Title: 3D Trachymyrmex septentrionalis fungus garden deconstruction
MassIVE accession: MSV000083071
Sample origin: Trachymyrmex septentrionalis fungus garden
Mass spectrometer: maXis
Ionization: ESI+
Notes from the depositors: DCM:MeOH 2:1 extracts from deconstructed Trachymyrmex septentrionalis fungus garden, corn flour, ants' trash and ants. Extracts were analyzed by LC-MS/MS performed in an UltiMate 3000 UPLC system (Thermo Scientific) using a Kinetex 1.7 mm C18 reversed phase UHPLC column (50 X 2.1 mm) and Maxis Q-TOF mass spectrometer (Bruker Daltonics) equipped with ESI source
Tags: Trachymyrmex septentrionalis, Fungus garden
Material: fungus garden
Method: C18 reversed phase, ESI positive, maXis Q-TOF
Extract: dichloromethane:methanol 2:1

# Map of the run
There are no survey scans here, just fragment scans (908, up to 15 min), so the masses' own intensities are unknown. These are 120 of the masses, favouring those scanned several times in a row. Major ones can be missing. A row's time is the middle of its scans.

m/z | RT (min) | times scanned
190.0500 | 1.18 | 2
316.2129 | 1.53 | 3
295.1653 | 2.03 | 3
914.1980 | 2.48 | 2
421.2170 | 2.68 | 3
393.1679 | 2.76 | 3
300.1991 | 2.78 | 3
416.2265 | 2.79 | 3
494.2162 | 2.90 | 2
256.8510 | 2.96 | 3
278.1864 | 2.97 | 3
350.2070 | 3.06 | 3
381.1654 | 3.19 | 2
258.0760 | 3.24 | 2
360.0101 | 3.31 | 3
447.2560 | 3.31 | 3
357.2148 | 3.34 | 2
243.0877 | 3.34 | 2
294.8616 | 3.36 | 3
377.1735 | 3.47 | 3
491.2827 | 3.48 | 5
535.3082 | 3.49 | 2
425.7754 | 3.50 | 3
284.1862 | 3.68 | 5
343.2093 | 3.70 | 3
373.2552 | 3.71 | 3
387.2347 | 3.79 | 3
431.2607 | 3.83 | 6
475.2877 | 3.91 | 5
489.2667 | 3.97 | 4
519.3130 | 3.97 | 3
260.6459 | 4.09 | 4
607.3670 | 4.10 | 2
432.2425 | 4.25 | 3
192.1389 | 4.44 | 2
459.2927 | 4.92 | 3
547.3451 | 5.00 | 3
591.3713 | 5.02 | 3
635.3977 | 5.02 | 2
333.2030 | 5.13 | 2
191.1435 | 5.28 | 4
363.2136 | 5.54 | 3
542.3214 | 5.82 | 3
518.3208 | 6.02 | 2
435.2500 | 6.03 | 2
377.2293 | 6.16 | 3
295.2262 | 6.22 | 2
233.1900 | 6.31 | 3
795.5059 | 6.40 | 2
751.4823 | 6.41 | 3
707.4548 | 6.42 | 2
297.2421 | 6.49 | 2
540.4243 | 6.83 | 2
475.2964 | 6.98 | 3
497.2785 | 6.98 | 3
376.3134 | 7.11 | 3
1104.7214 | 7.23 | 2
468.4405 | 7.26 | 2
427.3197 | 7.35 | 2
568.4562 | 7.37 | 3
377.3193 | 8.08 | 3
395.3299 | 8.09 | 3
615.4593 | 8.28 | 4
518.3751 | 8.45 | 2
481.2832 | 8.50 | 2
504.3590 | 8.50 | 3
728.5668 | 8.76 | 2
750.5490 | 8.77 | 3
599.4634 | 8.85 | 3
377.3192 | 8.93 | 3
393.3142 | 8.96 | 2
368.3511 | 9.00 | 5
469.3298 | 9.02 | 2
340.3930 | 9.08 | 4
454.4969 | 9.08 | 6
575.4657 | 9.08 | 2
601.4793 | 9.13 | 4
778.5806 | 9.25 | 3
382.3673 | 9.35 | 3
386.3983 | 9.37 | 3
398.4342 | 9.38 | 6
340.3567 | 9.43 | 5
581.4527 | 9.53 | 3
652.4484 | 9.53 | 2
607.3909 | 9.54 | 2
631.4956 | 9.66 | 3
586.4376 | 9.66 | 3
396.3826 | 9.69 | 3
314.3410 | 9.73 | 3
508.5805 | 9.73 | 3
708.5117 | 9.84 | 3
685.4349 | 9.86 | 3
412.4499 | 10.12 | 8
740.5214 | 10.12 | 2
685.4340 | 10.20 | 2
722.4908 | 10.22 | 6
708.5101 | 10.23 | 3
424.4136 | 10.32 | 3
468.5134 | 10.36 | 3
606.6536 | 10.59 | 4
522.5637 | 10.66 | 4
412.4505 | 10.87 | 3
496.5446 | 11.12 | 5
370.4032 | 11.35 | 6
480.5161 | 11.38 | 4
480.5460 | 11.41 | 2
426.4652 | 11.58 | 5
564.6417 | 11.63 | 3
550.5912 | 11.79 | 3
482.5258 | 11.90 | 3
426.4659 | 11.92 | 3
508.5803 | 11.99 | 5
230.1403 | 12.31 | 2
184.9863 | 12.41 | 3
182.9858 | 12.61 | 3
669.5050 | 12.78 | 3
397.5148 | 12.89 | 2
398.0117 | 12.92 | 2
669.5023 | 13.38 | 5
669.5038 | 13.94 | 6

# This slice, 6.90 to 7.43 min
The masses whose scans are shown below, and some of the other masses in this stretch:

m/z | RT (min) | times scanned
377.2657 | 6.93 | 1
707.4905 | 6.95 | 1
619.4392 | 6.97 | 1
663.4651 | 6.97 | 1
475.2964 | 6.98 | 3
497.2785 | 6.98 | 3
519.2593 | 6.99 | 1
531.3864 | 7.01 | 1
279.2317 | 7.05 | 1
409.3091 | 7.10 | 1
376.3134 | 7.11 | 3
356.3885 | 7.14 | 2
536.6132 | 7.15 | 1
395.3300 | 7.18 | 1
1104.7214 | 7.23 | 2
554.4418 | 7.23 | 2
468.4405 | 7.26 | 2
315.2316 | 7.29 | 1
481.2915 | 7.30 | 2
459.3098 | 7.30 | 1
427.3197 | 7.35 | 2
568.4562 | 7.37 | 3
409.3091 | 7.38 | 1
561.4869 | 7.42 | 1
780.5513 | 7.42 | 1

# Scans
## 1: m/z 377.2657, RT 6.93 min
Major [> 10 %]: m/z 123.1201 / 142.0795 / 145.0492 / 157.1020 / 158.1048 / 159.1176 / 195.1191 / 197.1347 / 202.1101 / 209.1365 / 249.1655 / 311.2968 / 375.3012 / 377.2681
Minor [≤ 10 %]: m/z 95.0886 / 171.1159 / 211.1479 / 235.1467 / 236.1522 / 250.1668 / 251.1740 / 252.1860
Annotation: Composition C21H38NaO4+; not identified further. This ion alone may not settle the call.

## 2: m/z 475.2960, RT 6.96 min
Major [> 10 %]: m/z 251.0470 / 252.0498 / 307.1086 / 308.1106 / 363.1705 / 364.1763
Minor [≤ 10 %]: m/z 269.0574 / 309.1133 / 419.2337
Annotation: Likely formula C28H43O4P ([M+H]+, ion C28H44O4P+). (p = 0.90). Class: Organic phosphoric acids and derivatives.
Peak assignments:
251.0470 C12H12O4P+
307.1086 C16H20O4P+

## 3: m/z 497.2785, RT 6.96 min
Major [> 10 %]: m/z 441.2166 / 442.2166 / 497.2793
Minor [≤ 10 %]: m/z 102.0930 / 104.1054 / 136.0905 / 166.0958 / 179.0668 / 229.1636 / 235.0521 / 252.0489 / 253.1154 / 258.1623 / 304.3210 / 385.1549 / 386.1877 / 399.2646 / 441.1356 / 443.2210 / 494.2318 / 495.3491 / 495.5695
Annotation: Comes out with scan 2, and the two masses fit one molecule, C28H43O4P, as [M+H]+ there and [M+Na]+ here. Without that clue: Tentatively Cc1c(C)c(S(=O)(=O)NC(N)=NCCCC(N)C(=O)OC(C)(C)C)c(C)c2c1OC(C)(C)CC2 (C24H40N4O5S, [M+H]+). A better scan would help confirm this. (p = 0.52).
Peak assignments:
229.1636 C13H25OS+
385.1549 C16H25N4O5S+
441.2166 C20H33N4O5S+
497.2793 C24H41N4O5S+ precursor
Possible structures for C24H40N4O5S [M+H]+ (probability):
Cc1c(C)c(S(=O)(=O)NC(N)=NCCCC(N)C(=O)OC(C)(C)C)c(C)c2c1OC(C)(C)CC2: 52%
none of these: 48%

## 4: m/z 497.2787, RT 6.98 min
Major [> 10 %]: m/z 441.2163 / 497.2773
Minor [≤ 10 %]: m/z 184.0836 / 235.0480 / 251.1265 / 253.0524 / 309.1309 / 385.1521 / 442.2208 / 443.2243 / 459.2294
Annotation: Elutes with scan 2, and the two masses fit one molecule, C28H43O4P, as [M+H]+ there and [M+Na]+ here. Going by this scan only: Tentatively Cc1c(C)c(S(=O)(=O)NC(N)=NCCCC(N)C(=O)OC(C)(C)C)c(C)c2c1OC(C)(C)CC2 (C24H40N4O5S, [M+H]+). A better scan would help confirm this. (p = 0.54).
Peak assignments:
441.2163 C20H33N4O5S+
497.2773 C24H41N4O5S+ precursor
Possible structures for C24H40N4O5S [M+H]+ (probability):
Cc1c(C)c(S(=O)(=O)NC(N)=NCCCC(N)C(=O)OC(C)(C)C)c(C)c2c1OC(C)(C)CC2: 54%
none of these: 46%

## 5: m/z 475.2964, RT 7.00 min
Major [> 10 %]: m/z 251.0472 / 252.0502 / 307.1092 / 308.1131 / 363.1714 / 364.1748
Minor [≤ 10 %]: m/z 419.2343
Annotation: Likely formula C28H43O4P ([M+H]+, ion C28H44O4P+). (p = 0.90). Class: Organic phosphoric acids and derivatives.
Peak assignments:
251.0472 C12H12O4P+
307.1092 C16H20O4P+
363.1714 C20H28O4P+

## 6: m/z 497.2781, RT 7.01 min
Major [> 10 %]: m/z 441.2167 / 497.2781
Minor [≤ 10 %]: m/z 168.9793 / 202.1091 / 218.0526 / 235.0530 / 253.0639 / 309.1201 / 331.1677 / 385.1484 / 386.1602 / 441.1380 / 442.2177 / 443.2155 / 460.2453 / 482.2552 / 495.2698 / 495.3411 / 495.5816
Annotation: Comes out with scan 2, and together they fit one molecule, C28H43O4P, as [M+H]+ there and [M+Na]+ here. Going by this scan only: Tentatively Cc1c(C)c(S(=O)(=O)NC(N)=NCCCC(N)C(=O)OC(C)(C)C)c(C)c2c1OC(C)(C)CC2 (C24H40N4O5S, [M+H]+). A better scan would help confirm this. (p = 0.54).
Peak assignments:
441.2167 C20H33N4O5S+
497.2781 C24H41N4O5S+ precursor
Possible structures for C24H40N4O5S [M+H]+ (probability):
Cc1c(C)c(S(=O)(=O)NC(N)=NCCCC(N)C(=O)OC(C)(C)C)c(C)c2c1OC(C)(C)CC2: 54%
none of these: 46%

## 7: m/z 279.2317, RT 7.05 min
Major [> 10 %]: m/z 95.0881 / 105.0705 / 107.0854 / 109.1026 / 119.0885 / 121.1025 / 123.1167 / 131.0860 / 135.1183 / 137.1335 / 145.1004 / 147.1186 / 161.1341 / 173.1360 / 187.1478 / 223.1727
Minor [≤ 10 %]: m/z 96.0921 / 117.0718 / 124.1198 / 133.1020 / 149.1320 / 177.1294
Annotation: Tentatively the lipid FA 18:3 (C18H30O2, [M+H]+). (p = 0.52).
Peak assignments:
105.0705 C8H9+
107.0854 C8H11+
109.1026 C8H13+
121.1025 C9H13+
123.1167 C9H15+
131.0860 C10H11+
133.1020 C10H13+
135.1183 C10H15+
137.1335 C10H17+
149.1320 C11H17+
161.1341 C12H17+

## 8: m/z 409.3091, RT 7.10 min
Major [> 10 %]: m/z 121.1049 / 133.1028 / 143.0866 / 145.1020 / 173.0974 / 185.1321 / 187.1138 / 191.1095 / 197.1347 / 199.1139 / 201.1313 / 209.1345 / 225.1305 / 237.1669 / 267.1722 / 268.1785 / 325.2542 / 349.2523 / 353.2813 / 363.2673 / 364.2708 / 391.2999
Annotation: Ion formula probably C28H41O2+. A better scan would help confirm this.

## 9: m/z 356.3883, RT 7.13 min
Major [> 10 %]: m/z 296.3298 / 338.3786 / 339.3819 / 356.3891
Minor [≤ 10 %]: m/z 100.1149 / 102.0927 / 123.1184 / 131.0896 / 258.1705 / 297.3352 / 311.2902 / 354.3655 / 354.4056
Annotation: Likely formula C23H49NO ([M+H]+, ion C23H50NO+). A better scan would help confirm this. (p = 0.79).
Peak assignments:
338.3786 C23H48N+
356.3891 C23H50NO+ precursor
Possible structures for C23H49NO [M+H]+ (probability):
1-(icosylamino)propan-2-ol, CCCCCCCCCCCCCCCCCCCCNCC(C)O: 12%
1-aminotricosan-2-ol, CCCCCCCCCCCCCCCCCCCCCC(O)CN: 3%
none of these: 85%

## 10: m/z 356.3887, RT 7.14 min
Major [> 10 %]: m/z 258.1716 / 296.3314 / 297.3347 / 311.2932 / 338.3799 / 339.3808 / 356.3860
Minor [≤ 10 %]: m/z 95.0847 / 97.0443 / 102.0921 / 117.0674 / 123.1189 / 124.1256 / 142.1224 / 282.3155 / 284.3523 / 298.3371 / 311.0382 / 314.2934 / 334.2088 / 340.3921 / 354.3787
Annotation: Likely formula C23H49NO ([M+H]+, ion C23H50NO+). (p = 0.89).
Peak assignments:
102.0921 C5H12NO+
296.3314 C20H42N+
338.3799 C23H48N+
356.3860 C23H50NO+ precursor

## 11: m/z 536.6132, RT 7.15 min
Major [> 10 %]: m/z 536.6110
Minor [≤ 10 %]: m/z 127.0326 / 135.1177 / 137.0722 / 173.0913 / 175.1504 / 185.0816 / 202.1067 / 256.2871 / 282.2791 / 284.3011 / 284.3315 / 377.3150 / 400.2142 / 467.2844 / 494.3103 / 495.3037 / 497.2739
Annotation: Ion formula probably C37H78N+. A better scan would help confirm this.

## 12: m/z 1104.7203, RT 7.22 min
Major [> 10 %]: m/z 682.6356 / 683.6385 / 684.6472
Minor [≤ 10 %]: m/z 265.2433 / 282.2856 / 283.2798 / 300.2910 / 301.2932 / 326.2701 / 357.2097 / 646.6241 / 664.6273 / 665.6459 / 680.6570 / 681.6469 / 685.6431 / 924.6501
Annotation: Tentatively MIPC-D (C24), CCCCCCCCCCCCCCCCCCCCCC(O)C(O)C(=O)NC(COP(=O)(O)OC1C(O)C(O)C(O)C(O)C1OC1OC(CO)C(O)C(O)C1O)C(O)C(O)CCCCCCCCCCCCCC or a related isomer (C54H106NO19P, [M+H]+). (p = 0.52).
Peak assignments:
300.2910 C18H38NO2+
646.6241 C39H85NO3P+
664.6273 C42H82NO4+
680.6570 C43H86NO4+
682.6356 C42H84NO5+
684.6472 C42H87NO3P+
Possible structures for C54H106NO19P [M+H]+ (probability):
MIPC-D (C24), CCCCCCCCCCCCCCCCCCCCCC(O)C(O)C(=O)NC(COP(=O)(O)OC1C(O)C(O)C(O)C(O)C1OC1OC(CO)C(O)C(O)C1O)C(O)C(O)CCCCCCCCCCCCCC: 16%
none of these: 84%

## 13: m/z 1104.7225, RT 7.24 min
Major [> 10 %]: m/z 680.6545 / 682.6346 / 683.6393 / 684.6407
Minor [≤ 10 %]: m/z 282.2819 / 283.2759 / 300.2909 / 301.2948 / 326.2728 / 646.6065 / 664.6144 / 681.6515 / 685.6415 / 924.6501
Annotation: Tentatively MIPC-D (C24), CCCCCCCCCCCCCCCCCCCCCC(O)C(O)C(=O)NC(COP(=O)(O)OC1C(O)C(O)C(O)C(O)C1OC1OC(CO)C(O)C(O)C1O)C(O)C(O)CCCCCCCCCCCCCC or a related isomer (C54H106NO19P, [M+H]+). (p = 0.52).
Peak assignments:
282.2819 C18H36NO+
300.2909 C18H38NO2+
680.6545 C43H86NO4+
682.6346 C42H84NO5+
Possible structures for C54H106NO19P [M+H]+ (probability):
MIPC-D (C24), CCCCCCCCCCCCCCCCCCCCCC(O)C(O)C(=O)NC(COP(=O)(O)OC1C(O)C(O)C(O)C(O)C1OC1OC(CO)C(O)C(O)C1O)C(O)C(O)CCCCCCCCCCCCCC: 16%
none of these: 84%

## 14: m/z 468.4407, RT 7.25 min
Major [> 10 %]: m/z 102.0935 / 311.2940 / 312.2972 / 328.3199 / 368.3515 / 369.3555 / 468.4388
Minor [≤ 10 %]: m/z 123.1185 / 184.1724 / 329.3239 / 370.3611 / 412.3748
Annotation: Ion formula probably C29H58NO3+. The call may need more than this one scan. (p = 0.78).
Peak assignments:
311.2940 C20H39O2+
368.3515 C23H46NO2+
468.4388 C29H58NO3+ precursor

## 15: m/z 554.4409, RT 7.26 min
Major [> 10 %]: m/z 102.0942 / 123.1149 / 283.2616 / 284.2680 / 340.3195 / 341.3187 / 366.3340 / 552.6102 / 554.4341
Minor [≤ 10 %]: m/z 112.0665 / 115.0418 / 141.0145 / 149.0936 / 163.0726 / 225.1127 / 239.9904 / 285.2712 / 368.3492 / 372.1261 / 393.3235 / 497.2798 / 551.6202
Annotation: Composition C32H60NO6+; not identified further. A better scan would help confirm this.

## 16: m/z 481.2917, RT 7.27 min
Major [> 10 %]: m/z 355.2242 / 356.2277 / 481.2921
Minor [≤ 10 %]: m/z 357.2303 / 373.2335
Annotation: Likely formula C28H42O5 ([M+Na]+, ion C28H42NaO5+). (p = 0.79).
Peak assignments:
355.2242 C21H32NaO3+
481.2921 C28H42NaO5+ precursor

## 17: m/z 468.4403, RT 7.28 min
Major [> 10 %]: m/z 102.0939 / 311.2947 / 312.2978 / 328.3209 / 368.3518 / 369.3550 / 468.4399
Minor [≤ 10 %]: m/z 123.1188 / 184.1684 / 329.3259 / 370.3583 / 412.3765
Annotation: Tentatively CCCCCCCCCCCCCCCCCC(=O)OCCN1C(C)(C)CC(O)CC1(C)C or a related isomer (C29H57NO3, [M+H]+). (p = 0.63). Class: Fatty Acyls.
Peak assignments:
311.2947 C20H39O2+
328.3209 C20H42NO2+
368.3518 C23H46NO2+
468.4399 C29H58NO3+ precursor

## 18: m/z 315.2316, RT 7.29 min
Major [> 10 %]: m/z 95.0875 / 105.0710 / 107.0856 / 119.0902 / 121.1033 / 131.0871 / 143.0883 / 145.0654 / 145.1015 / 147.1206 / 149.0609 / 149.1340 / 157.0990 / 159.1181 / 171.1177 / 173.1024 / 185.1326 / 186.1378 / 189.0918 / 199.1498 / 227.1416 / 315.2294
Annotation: Fragments with one fitting formula: 171.1177 C13H15+, 159.1181 C12H15+, 149.1340 C11H17+, 145.1015 C11H13+, 107.0856 C8H11+, 105.0710 C8H9+. No formula scored well. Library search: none.

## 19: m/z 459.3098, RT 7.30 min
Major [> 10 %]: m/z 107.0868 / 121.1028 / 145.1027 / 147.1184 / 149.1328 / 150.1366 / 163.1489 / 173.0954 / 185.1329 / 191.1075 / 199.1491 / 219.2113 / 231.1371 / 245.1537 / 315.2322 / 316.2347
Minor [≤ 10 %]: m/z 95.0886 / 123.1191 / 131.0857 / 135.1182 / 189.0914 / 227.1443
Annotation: Elutes with scan 16, and together they fit one molecule, C28H42O5, as [M+Na]+ there and [M+H]+ here. That would make the ion C28H43O5+.
Peak assignments:
107.0868 C8H11+
131.0857 C10H11+
135.1182 C10H15+
145.1027 C11H13+
147.1184 C11H15+
149.1328 C11H17+
163.1489 C12H19+
185.1329 C14H17+
189.0914 C12H13O2+
191.1075 C12H15O2+
199.1491 C15H19+
219.2113 C16H27+
227.1443 C16H19O+
245.1537 C16H21O2+
315.2322 C21H31O2+
Possible structures for C28H42O5 [M+H]+ (probability):
Chaxine B, CC(C)C(C)C=CC(C)C1CCC2C(=CC(=O)OC3(C)CCC(O)CC3=O)C(=O)CCC21C: 19%
none of these: 81%

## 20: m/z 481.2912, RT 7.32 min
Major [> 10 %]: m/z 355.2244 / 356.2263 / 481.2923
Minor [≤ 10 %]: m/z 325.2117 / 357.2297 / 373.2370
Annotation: Likely formula C28H42O5 ([M+Na]+, ion C28H42NaO5+). (p = 0.79).
Peak assignments:
355.2244 C21H32NaO3+
481.2923 C28H42NaO5+ precursor

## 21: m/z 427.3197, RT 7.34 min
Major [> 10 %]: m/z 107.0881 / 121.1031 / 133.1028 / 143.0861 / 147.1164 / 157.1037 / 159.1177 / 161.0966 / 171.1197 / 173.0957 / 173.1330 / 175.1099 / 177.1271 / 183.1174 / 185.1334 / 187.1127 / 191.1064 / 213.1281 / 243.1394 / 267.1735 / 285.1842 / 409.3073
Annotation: Ion formula probably C28H43O3+. (p = 0.87). Class: Steroids and steroid derivatives.
Peak assignments:
143.0861 C11H11+
147.1164 C11H15+
159.1177 C12H15+
161.0966 C11H13O+
173.0957 C12H13O+
173.1330 C13H17+
177.1271 C12H17O+
183.1174 C14H15+
185.1334 C14H17+
187.1127 C13H15O+
191.1064 C12H15O2+
213.1281 C15H17O+
243.1394 C16H19O2+
267.1735 C19H23O+
285.1842 C19H25O2+

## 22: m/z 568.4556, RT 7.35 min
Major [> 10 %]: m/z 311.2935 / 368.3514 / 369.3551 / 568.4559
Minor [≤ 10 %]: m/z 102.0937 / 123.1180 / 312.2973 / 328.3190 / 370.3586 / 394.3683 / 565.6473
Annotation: Likely formula C33H61NO6 ([M+H]+, ion C33H62NO6+). (p = 0.88).
Peak assignments:
123.1180 C9H15+
311.2935 C20H39O2+
368.3514 C23H46NO2+
394.3683 C25H48NO2+
568.4559 C33H62NO6+ precursor
Possible structures for C33H61NO6 [M+H]+ (probability):
CCCCCCCCCCCCCCCCCC(=O)OCCN1C(C)(C)CC(OC(=O)CCC(=O)O)CC1(C)C (in silico): 22%
none of these: 78%

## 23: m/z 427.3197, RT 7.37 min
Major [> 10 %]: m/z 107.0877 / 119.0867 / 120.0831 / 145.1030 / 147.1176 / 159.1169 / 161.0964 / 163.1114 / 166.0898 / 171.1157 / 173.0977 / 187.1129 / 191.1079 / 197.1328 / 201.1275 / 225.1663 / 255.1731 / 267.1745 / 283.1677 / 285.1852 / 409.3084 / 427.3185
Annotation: Ion formula probably C28H43O3+. (p = 0.70).
Peak assignments:
119.0867 C9H11+
147.1176 C11H15+
159.1169 C12H15+
161.0964 C11H13O+
163.1114 C11H15O+
173.0977 C12H13O+
187.1129 C13H15O+
191.1079 C12H15O2+
197.1328 C15H17+
201.1275 C14H17O+
267.1745 C19H23O+
285.1852 C19H25O2+
427.3185 C28H43O3+ precursor

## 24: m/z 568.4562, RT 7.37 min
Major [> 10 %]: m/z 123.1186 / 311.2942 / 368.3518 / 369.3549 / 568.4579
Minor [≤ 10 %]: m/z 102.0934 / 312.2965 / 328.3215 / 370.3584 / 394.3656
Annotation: Likely formula C33H61NO6 ([M+H]+, ion C33H62NO6+). A better scan would help confirm this. (p = 0.82).
Peak assignments:
311.2942 C20H39O2+
368.3518 C23H46NO2+
568.4579 C33H62NO6+ precursor
Possible structures for C33H61NO6 [M+H]+ (probability):
CCCCCCCCCCCCCCCCCC(=O)OCCN1C(C)(C)CC(OC(=O)CCC(=O)O)CC1(C)C (in silico): 18%
none of these: 82%

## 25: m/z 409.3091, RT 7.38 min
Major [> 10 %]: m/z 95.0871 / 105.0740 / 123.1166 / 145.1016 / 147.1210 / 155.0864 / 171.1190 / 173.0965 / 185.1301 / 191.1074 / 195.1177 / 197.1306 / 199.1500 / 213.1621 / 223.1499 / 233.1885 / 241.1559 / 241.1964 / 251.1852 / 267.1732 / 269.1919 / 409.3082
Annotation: Ion formula probably C28H41O2+.

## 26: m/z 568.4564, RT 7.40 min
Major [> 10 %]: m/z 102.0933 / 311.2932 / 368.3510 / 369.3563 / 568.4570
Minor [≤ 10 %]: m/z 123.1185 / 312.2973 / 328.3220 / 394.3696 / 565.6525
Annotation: Ion formula probably C33H62NO6+. A better scan would help confirm this.

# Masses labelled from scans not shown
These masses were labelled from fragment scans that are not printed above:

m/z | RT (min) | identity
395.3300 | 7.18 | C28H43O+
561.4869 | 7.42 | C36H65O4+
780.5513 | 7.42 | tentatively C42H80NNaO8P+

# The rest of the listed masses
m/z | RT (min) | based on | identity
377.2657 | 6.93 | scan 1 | probably C21H38NaO4+
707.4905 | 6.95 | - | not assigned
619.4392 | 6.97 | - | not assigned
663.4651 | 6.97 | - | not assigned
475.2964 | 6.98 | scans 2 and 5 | probably C28H43O4P [M+H]+
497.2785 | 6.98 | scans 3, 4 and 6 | tentatively Cc1c(C)c(S(=O)(=O)NC(N)=NCCCC(N)C(=O)OC(C)(C)C)c(C)c2c1OC(C)(C)CC2, C24H40N4O5S [M+H]+
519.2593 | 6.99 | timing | probably [M+Na]+ of the molecule that gives 497.2785 (C24H40N4O5S)
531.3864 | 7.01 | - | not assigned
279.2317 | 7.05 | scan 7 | tentatively FA 18:3, C18H30O2 [M+H]+
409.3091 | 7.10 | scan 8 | tentatively C28H41O2+
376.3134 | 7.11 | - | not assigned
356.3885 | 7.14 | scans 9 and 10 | probably C23H49NO [M+H]+
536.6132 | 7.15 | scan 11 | tentatively C37H78N+
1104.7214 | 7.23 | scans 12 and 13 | tentatively MIPC-D (C24) or an isomer, C54H106NO19P [M+H]+
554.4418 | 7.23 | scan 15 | probably C32H60NO6+
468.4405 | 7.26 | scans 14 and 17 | tentatively CCCCCCCCCCCCCCCCCC(=O)OCCN1C(C)(C)CC(O)CC1(C)C or an isomer, C29H57NO3 [M+H]+, usually a lab contaminant
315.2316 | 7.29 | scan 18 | not assigned
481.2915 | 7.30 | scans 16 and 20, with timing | probably [M+Na]+ of the molecule that gives 459.3098 (C28H42O5)
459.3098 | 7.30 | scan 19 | probably C28H42O5 [M+H]+
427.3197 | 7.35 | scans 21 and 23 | tentatively C28H43O3+
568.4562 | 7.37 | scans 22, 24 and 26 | probably C33H61NO6 [M+H]+
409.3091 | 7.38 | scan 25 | tentatively C28H41O2+

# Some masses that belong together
- At 6.98 min, 2 masses probably come from one molecule, tentatively Cc1c(C)c(S(=O)(=O)NC(N)=NCCCC(N)C(=O)OC(C)(C)C)c(C)c2c1OC(C)(C)CC2 (C24H40N4O5S): 497.2785 [M+H]+ and 519.2593 [M+Na]+.
- At 7.30 min, 2 masses probably come from one molecule, C28H42O5: 459.3098 [M+H]+ and 481.2915 [M+Na]+.